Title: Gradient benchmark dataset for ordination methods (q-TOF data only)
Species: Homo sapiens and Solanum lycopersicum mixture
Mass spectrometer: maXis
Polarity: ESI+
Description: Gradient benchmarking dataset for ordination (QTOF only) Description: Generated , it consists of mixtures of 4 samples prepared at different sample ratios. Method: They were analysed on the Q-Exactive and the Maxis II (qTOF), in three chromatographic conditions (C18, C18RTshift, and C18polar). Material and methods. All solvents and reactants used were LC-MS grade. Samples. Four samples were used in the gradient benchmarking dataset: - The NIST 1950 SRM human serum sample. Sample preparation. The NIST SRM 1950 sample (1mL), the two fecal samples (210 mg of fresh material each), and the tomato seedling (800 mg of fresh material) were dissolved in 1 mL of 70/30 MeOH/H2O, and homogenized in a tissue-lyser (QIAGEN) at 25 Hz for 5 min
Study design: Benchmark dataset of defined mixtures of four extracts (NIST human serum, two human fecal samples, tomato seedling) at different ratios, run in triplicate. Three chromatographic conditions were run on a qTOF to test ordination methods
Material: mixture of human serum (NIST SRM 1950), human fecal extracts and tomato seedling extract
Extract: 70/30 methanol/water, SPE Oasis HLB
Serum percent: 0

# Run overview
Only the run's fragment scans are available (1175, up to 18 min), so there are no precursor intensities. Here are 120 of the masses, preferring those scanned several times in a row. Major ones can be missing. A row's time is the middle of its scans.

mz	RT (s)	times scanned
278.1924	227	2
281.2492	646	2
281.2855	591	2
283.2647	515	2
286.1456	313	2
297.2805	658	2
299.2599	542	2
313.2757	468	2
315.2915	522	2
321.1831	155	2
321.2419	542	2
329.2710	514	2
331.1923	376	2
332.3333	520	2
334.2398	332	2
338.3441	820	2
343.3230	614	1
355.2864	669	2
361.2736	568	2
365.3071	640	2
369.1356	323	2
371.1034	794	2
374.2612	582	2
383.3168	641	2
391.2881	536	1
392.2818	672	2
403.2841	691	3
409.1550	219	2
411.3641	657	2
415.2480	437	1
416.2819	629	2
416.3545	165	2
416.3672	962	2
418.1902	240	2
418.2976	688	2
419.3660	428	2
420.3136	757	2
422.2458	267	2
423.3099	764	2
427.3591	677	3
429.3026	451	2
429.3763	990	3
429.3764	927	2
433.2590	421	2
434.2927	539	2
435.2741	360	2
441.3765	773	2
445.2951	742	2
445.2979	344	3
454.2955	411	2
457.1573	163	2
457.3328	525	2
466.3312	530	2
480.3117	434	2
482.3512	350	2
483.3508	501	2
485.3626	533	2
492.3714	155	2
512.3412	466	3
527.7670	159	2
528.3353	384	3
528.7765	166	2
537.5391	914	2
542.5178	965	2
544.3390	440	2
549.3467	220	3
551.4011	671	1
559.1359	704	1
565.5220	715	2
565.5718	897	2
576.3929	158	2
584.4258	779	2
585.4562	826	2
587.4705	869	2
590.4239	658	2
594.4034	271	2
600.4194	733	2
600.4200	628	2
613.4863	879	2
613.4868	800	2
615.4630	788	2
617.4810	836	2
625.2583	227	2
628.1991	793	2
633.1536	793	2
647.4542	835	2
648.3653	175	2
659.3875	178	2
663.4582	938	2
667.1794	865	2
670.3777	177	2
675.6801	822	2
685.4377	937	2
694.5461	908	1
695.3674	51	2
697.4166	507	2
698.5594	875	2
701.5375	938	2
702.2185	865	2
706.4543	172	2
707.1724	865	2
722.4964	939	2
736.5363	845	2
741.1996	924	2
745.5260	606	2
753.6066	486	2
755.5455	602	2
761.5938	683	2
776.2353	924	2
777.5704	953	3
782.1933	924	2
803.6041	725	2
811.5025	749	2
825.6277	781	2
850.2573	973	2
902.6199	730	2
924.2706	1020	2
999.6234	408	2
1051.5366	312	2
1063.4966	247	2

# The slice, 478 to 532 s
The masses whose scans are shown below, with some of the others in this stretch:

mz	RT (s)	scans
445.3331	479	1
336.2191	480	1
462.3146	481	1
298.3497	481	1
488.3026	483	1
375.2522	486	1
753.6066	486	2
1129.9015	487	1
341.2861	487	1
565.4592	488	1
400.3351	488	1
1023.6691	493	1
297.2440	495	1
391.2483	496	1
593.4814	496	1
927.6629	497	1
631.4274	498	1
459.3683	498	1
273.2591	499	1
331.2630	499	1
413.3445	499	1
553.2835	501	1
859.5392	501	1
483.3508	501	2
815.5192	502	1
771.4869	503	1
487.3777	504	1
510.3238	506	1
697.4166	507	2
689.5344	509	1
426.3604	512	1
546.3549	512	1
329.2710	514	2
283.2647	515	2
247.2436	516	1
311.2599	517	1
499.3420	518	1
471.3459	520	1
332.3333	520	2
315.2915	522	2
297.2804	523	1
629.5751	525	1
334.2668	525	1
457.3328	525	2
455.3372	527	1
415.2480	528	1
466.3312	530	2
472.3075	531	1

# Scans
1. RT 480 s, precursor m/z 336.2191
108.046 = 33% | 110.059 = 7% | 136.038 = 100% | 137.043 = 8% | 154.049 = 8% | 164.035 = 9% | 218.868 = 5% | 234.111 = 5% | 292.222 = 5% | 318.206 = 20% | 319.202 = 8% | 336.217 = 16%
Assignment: Tentatively 5-(dodecanoylamino)-2-hydroxybenzoic acid, CCCCCCCCCCCC(=O)Nc1ccc(O)c(C(=O)O)c1 or a related isomer (C19H29NO4, [M+H]+). A better scan would help confirm this.
Assigned peaks:
  136.038 C7H6NO2+
  154.049 C7H8NO3+ (loss of C12H22O)
  318.206 C19H28NO3+ (loss of H2O)
  336.217 C19H30NO4+ (precursor)

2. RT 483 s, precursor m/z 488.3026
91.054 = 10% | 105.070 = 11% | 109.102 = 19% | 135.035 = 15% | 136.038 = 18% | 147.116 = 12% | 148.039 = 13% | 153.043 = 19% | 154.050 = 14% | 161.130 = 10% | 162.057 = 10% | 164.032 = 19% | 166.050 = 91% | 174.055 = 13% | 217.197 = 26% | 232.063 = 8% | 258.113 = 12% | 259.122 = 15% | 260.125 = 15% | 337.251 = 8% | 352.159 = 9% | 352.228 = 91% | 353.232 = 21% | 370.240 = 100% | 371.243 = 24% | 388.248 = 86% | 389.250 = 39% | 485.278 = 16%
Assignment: C28H42NO6+; most likely C28H41NO6 as [M+H]+. No structure assigned.
Assigned peaks:
  91.054 C7H7+
  105.070 C8H9+
  109.102 C8H13+
  147.116 C11H15+
  148.039 C8H6NO2+
  154.050 C7H8NO3+
  166.050 C8H8NO3+
  174.055 C10H8NO2+
  258.113 C15H16NO3+
  337.251 C24H33O+ (loss of C4H9NO5)
  352.228 C23H30NO2+ (loss of C5H12O4)
  388.248 C23H34NO4+ (loss of C5H8O2)

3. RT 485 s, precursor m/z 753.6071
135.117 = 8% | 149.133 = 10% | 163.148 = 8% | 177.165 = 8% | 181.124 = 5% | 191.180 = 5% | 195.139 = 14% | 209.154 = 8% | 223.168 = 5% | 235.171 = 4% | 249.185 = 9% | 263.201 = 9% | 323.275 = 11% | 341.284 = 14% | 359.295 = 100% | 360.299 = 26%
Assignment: Composition C48H81O6+; not identified further. Class: Steroids and steroid derivatives.
Assigned peaks:
  135.117 C10H15+
  149.133 C11H17+
  163.148 C12H19+
  177.165 C13H21+
  191.180 C14H23+
  195.139 C12H19O2+
  209.154 C13H21O2+
  223.168 C14H23O2+
  249.185 C16H25O2+
  263.201 C17H27O2+
  323.275 C24H35+
  341.284 C24H37O+
  359.295 C24H39O2+

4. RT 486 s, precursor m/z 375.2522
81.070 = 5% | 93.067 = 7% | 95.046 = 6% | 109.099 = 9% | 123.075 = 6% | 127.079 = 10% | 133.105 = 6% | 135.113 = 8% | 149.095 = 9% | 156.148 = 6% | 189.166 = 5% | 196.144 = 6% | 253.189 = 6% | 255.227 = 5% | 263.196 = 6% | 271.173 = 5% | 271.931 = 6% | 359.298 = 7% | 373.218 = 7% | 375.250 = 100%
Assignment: Tentative composition C21H36NaO4+.

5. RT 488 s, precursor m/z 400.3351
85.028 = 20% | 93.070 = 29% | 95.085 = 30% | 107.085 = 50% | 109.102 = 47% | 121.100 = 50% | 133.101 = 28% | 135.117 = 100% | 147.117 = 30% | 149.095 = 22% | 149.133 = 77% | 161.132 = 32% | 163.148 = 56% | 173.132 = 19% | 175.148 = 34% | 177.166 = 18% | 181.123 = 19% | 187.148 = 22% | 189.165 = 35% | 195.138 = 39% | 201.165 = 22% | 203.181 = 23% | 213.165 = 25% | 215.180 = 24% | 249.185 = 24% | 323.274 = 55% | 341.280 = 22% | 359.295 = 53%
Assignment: Small ions: 173.132 C13H17+, 163.148 C12H19+, 161.132 C12H17+, 149.133 C11H17+, 147.117 C11H15+, 135.117 C10H15+, 133.101 C10H13+, 109.102 C8H13+, 107.085 C8H11+, 95.085 C7H11+, 93.070 C7H9+, 85.028 C4H5O2+. Formula candidates: C25H42N3O+, score 0.29.

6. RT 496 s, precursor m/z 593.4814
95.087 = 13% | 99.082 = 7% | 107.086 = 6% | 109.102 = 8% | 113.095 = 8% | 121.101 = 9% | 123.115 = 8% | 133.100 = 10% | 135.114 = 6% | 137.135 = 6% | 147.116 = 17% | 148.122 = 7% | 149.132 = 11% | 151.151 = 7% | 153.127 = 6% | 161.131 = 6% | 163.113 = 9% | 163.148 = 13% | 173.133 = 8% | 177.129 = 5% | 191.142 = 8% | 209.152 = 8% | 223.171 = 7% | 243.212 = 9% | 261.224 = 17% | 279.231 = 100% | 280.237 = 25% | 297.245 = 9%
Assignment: Tentative composition C36H65O6+. A better scan would help confirm this.
Assigned peaks:
  107.086 C8H11+
  109.102 C8H13+
  121.101 C9H13+
  147.116 C11H15+
  153.127 C10H17O+
  163.148 C12H19+
  173.133 C13H17+
  243.212 C18H27+
  279.231 C18H31O2+

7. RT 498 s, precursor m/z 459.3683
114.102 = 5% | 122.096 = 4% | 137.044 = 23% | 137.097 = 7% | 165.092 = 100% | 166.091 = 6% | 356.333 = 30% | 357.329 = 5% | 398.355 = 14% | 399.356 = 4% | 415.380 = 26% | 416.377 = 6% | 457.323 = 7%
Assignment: Small ions: 137.097 C9H13O+, 114.102 C5H12N3+.

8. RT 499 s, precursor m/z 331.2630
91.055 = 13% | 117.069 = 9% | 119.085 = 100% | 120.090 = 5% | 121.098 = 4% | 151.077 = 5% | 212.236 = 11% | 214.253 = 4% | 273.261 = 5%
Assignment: C20H36NaO2+; most likely C20H36O2 as [M+Na]+. No structure assigned.
Assigned peaks:
  91.055 C7H7+
  117.069 C9H9+
  119.085 C9H11+

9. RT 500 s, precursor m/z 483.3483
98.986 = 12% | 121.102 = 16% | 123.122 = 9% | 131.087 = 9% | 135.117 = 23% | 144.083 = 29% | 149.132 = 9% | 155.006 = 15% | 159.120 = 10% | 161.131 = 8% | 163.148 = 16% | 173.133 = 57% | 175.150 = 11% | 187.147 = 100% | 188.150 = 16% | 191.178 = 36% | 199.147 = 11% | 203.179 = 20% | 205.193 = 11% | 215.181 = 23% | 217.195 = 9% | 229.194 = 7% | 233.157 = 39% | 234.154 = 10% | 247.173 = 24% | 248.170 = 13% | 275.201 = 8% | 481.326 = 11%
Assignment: Tentative composition C31H47O4+. A better scan would help confirm this.

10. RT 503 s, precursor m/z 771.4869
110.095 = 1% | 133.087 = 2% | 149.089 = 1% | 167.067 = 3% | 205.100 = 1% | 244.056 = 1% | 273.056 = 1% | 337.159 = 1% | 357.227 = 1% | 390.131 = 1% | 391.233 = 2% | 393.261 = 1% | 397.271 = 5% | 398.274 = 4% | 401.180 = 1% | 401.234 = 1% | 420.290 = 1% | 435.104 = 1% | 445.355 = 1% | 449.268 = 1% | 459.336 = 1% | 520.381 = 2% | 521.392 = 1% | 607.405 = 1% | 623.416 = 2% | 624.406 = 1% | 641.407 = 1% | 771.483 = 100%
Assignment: Small ions: 133.087 C6H13O3+. Possible markers: 133.087 (polyethylene glycol unit).

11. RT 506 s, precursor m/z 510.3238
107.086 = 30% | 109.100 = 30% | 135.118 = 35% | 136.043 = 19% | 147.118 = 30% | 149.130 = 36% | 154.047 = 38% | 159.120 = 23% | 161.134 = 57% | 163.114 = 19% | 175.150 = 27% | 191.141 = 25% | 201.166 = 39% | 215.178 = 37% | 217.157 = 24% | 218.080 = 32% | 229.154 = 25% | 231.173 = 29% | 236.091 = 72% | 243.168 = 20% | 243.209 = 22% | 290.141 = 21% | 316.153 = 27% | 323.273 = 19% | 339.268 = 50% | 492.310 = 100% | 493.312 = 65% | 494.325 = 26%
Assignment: Tentative composition C31H44NO5+. A better scan would help confirm this.

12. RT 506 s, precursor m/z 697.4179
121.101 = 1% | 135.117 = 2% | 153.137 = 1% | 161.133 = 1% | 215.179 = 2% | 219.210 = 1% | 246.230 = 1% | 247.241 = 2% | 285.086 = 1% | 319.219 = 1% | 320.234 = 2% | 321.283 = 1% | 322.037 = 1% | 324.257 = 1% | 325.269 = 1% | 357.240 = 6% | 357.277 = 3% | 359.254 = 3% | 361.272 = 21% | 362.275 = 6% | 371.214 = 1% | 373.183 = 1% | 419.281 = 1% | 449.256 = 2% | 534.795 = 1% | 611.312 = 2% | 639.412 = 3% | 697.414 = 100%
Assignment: Tentative composition C35H62NaO12+. Another ion of the same compound would help confirm this.
Assigned peaks:
  121.101 C9H13+
  135.117 C10H15+
  161.133 C12H17+
  215.179 C16H23+
  357.240 C21H34NaO3+
  359.254 C21H36NaO3+
  361.272 C21H38NaO3+
  373.183 C16H30NaO8+
  419.281 C25H39O5+
  697.414 C35H62NaO12+ (precursor)

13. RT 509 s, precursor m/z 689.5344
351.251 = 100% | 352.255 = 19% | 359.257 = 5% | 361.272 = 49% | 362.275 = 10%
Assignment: Tentative composition C40H74NaO7+.
Assigned peaks:
  351.251 C19H36NaO4+

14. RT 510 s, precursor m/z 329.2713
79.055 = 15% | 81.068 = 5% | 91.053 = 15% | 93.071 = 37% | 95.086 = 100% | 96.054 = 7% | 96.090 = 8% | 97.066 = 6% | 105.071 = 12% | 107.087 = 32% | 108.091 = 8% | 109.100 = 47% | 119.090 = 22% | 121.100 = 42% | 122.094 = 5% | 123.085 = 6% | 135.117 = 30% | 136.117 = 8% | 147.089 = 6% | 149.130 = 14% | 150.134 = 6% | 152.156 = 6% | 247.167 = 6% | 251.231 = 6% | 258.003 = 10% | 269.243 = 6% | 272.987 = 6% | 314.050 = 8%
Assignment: Composition C19H37O4+; not identified further. A better scan would help confirm this.

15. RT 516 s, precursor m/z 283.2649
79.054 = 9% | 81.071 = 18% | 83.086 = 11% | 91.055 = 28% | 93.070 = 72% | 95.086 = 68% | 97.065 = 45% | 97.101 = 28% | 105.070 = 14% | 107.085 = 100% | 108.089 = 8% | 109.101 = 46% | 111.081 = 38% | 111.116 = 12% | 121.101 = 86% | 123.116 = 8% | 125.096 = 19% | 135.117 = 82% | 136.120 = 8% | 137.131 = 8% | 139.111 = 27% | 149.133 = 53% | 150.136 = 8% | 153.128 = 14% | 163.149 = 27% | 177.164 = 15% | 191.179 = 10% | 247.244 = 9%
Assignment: Composition C18H35O2+; not identified further. Class: Fatty Acyls.
Assigned peaks:
  79.054 C6H7+
  81.071 C6H9+
  83.086 C6H11+
  91.055 C7H7+
  93.070 C7H9+
  95.086 C7H11+ (loss of C11H24O2)
  97.065 C6H9O+ (loss of C12H26O)
  97.101 C7H13+ (loss of C11H22O2)
  105.070 C8H9+
  107.085 C8H11+
  109.101 C8H13+ (loss of C10H22O2)
  111.081 C7H11O+ (loss of C11H24O)
  111.116 C8H15+ (loss of C10H20O2)
  121.101 C9H13+
  125.096 C8H13O+ (loss of C10H22O)
  135.117 C10H15+
  139.111 C9H15O+ (loss of C9H20O)
  149.133 C11H17+
  153.128 C10H17O+ (loss of C8H18O)

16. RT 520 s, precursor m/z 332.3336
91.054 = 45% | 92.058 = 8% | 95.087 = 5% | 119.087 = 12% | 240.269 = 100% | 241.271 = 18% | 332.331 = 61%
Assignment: Composition C23H42N+; not identified further. Class: Benzene and substituted derivatives. A better scan would help confirm this.
Assigned peaks:
  91.054 C7H7+
  240.269 C16H34N+ (loss of C7H8)
  332.331 C23H42N+ (precursor)

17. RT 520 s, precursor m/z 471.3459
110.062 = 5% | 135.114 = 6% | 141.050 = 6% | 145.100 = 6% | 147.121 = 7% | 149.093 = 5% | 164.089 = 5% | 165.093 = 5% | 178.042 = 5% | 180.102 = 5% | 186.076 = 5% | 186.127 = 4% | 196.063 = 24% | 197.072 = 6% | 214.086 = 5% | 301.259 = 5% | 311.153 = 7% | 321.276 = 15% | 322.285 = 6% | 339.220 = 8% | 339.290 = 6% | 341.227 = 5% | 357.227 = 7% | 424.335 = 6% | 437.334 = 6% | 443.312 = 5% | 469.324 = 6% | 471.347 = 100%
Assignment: Tentative composition C28H48NaO4+. Another ion of the same compound would help confirm this.

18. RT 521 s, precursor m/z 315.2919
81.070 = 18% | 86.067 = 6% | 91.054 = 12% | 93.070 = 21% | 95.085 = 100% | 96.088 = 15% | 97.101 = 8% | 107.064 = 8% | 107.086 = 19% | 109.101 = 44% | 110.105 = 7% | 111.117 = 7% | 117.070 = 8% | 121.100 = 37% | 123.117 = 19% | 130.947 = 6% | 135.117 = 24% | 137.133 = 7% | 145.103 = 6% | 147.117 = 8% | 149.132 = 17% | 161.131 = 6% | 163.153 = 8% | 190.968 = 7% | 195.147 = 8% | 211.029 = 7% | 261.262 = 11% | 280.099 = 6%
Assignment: C19H39O3+; most likely C19H38O3 as [M+H]+. No structure assigned.
Assigned peaks:
  81.070 C6H9+
  91.054 C7H7+
  93.070 C7H9+
  95.085 C7H11+
  97.101 C7H13+
  107.086 C8H11+
  109.101 C8H13+
  111.117 C8H15+
  123.117 C9H15+
  135.117 C10H15+
  137.133 C10H17+
  147.117 C11H15+
  149.132 C11H17+

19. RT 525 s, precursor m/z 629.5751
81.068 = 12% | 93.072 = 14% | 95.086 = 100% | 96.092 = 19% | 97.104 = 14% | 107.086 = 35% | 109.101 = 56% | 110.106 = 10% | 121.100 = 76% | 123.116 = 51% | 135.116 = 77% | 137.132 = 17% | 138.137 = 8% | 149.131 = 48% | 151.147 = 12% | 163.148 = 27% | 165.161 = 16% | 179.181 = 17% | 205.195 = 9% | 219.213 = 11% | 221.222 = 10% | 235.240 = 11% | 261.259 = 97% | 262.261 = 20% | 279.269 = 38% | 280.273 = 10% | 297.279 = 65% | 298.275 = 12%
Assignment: Appears at about the same time as scan 18, and the two masses fit one molecule, C19H38O3, as [M+H]+ there and [2M+H]+ here. Without that clue: Small ions: 163.148 C12H19+, 123.116 C9H15+, 109.101 C8H13+, 107.086 C8H11+, 95.086 C7H11+.

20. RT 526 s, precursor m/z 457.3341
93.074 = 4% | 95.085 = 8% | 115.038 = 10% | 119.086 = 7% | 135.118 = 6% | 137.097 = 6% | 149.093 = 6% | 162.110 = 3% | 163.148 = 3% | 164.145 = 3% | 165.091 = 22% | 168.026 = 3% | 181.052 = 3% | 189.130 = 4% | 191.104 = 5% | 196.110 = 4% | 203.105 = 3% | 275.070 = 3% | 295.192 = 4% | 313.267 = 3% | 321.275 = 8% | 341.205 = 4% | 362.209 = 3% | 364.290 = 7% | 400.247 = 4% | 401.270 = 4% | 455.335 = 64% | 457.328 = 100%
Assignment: Small ions: 137.097 C9H13O+, 119.086 C9H11+.

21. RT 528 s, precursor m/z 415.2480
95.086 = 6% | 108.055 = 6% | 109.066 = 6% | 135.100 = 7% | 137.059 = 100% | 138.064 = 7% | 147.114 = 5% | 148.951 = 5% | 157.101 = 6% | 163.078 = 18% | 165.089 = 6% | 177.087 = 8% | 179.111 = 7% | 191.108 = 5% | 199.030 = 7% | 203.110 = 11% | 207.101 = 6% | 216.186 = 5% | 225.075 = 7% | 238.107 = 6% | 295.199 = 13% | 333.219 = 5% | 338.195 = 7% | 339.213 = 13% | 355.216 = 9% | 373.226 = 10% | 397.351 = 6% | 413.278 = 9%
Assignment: Small ions: 157.101 C12H13+, 108.055 C5H6N3+, 95.086 C7H11+.

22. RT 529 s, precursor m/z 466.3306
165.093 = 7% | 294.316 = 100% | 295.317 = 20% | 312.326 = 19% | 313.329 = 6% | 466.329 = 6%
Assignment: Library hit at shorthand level: LPE O-18:1 | C23H48NO6P | [M+H]+.
Assigned peaks:
  294.316 C20H40N+ (loss of C3H9O6P)
  312.326 C20H42NO+ (loss of C3H7O5P)
  466.329 C23H49NO6P+ (precursor)

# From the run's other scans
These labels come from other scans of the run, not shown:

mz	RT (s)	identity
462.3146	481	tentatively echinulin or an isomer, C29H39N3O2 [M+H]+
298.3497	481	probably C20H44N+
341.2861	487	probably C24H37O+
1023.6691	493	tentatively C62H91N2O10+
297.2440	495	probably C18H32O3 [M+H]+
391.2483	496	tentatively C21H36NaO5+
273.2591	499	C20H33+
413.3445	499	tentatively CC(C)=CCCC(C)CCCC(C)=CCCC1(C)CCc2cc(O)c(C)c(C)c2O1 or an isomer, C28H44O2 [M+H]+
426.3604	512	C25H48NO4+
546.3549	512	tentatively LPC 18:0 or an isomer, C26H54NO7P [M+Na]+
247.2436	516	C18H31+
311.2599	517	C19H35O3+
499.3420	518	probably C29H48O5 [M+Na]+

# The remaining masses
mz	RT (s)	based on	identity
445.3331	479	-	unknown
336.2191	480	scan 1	tentatively 5-(dodecanoylamino)-2-hydroxybenzoic acid or an isomer, C19H29NO4 [M+H]+
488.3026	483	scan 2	probably C28H41NO6 [M+H]+
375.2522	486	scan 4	tentatively C21H36NaO4+
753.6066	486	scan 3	C48H81O6+
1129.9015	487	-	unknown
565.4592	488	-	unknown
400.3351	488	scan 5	unknown
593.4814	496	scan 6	tentatively C36H65O6+
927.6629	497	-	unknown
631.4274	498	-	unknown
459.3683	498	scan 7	unknown
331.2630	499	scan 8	probably C20H36O2 [M+Na]+
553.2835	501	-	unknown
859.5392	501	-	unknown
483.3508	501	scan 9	tentatively C31H47O4+
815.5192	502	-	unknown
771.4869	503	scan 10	unknown
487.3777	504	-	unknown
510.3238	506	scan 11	tentatively C31H44NO5+
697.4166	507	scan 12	tentatively C35H62NaO12+
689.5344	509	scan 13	tentatively C40H74NaO7+
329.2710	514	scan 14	probably C19H37O4+
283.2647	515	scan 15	C18H35O2+
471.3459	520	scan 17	tentatively C28H48NaO4+
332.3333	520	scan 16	probably C23H42N+
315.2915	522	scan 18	probably C19H38O3 [M+H]+
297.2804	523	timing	probably [M+H-H2O]+ of the molecule that gives 315.2915 (C19H38O3)
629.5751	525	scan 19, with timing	probably [2M+H]+ of the molecule that gives 315.2915 (C19H38O3)
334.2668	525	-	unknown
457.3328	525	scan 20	unknown
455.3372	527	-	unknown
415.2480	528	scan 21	unknown
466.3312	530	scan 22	putatively LPE O-18:1, C23H48NO6P [M+H]+
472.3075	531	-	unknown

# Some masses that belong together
- At 522 s, 3 masses probably come from one molecule, C19H38O3: 315.2915 [M+H]+, 297.2804 [M+H-H2O]+ and 629.5751 [2M+H]+.